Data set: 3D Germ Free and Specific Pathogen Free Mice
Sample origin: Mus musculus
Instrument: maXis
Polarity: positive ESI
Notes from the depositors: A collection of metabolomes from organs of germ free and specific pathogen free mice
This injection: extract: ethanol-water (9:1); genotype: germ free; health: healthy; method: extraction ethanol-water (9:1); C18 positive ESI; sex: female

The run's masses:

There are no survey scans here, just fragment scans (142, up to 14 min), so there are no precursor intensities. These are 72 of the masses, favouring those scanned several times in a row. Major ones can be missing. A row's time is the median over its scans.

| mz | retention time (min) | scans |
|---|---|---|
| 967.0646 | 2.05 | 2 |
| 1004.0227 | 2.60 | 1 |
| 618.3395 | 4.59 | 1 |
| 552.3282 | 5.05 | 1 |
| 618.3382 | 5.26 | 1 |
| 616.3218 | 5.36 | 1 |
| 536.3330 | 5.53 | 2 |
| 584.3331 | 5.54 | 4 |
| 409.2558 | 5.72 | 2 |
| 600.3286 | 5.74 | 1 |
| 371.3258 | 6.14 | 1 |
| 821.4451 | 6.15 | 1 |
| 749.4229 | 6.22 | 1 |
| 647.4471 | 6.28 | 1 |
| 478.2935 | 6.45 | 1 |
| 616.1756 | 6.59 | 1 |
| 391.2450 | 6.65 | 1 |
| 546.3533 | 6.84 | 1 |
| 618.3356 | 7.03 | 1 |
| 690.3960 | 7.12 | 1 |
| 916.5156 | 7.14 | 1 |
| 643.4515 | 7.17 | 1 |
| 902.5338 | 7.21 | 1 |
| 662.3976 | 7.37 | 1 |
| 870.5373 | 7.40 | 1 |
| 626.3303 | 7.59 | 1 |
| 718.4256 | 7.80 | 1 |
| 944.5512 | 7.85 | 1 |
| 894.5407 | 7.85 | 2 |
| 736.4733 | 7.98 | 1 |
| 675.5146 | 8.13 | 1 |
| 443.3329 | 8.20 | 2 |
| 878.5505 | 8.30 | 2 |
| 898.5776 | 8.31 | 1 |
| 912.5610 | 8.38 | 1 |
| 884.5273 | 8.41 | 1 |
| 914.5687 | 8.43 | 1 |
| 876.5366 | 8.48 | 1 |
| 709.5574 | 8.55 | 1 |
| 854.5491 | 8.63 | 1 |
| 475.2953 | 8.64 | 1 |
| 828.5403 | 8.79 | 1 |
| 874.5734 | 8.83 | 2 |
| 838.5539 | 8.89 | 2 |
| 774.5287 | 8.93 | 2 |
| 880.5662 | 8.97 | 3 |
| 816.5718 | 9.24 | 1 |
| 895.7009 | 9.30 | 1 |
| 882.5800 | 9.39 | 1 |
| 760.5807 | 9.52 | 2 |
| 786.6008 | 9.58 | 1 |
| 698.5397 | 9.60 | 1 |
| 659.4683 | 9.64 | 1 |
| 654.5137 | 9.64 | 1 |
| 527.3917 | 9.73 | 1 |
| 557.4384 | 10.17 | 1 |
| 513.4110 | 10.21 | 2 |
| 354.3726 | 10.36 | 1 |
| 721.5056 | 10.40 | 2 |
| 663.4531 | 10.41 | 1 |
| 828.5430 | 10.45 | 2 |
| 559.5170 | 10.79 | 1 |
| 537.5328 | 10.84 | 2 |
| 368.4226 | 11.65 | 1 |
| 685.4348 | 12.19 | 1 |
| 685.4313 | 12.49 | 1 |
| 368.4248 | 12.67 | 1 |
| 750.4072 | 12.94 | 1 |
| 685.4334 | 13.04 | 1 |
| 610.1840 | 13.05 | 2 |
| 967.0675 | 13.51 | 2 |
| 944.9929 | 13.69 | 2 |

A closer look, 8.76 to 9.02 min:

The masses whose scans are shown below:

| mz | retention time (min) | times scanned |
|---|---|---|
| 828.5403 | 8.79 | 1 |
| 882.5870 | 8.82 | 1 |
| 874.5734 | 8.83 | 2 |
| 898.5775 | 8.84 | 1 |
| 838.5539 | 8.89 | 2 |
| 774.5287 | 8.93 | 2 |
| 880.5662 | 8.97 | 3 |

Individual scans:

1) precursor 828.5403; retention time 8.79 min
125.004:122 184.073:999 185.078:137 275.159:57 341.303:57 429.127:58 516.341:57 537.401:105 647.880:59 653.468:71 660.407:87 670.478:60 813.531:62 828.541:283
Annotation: C44H79NO11P+; most likely C44H78NO11P as [M+H]+. No structure assigned. Estimated probability 0.74.
Fragment ions: 828.541: precursor | 653.468: C41H66O4P+ | 341.303: C21H41O3+

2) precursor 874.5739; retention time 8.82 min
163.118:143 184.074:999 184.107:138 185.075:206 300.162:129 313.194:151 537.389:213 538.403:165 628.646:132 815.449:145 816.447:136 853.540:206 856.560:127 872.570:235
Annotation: Ion formula probably C46H85NO12P+. This scan alone may not settle the call. Estimated probability 0.80.
Fragment ions: 538.403: C31H57NO4P+ | 537.389: C28H58O7P+

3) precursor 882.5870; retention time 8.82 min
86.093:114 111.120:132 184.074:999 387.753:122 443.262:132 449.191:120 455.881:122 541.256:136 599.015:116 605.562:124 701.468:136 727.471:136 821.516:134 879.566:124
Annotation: Ion formula probably C48H85NO11P+. Estimated probability 0.57.
Fragment ions: 821.516: C45H76NO10P+• | 541.256: C27H42O9P+ | 443.262: C23H39O8+

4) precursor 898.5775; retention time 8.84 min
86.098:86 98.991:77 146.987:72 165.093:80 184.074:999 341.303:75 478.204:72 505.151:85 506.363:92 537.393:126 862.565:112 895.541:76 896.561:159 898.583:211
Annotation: Ion formula probably C48H85NO12P+. Estimated probability 0.83.
Fragment ions: 898.583: precursor | 506.363: C26H53NO6P+

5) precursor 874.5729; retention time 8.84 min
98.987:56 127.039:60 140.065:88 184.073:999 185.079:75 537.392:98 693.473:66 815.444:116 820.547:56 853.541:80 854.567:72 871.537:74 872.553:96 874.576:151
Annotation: Ion formula probably C46H85NO12P+. This scan alone may not settle the call. Estimated probability 0.70.
Fragment ions: 874.576: precursor | 820.547: C46H79NO9P+ | 537.392: C28H58O7P+ | 127.039: C6H7O3+

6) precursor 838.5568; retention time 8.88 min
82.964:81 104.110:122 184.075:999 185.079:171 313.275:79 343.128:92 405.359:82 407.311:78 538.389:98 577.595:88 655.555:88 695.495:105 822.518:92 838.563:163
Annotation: C46H81NO10P+; most likely C46H80NO10P as [M+H]+. No structure assigned. Estimated probability 0.74.
Fragment ions: 838.563: precursor | 577.595: C39H77O2+ | 405.359: C23H49O5+ | 313.275: C19H37O3+

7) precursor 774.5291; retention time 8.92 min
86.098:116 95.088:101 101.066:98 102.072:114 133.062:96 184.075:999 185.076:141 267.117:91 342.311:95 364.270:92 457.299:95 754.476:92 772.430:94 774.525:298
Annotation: A weak lead: PS 35:2, C41H76NO10P, [M+H]+. This scan alone may not settle the call. Estimated probability 0.69.
Fragment ions: 774.525: precursor | 364.270: C18H38NO6+ | 267.117: C21H15+

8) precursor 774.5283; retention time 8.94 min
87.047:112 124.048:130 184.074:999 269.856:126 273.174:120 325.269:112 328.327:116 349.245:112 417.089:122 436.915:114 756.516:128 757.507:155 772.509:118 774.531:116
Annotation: Likely the lipid PS 35:2 (C41H76NO10P, [M+H]+). Estimated probability 0.74.
Fragment ions: 774.531: precursor | 756.516: C41H75NO9P+ | 273.174: C17H23NO2+•

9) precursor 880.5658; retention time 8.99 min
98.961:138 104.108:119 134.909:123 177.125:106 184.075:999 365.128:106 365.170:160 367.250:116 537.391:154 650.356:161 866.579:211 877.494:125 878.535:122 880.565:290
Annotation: Ion formula probably C48H83NO11P+. Estimated probability 0.57.
Fragment ions: 880.565: precursor | 365.128: C22H22O3P+ | 104.108: C5H14NO+

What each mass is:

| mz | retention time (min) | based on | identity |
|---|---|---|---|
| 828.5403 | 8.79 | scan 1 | probably C44H78NO11P [M+H]+ |
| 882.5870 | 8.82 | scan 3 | tentatively C48H85NO11P+ |
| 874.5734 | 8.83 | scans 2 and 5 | tentatively C46H85NO12P+ |
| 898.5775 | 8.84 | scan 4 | tentatively C48H85NO12P+ |
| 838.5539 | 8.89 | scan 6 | probably C46H80NO10P [M+H]+ |
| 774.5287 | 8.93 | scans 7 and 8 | likely PS 35:2, C41H76NO10P [M+H]+ |
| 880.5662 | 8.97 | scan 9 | tentatively C48H83NO11P+ |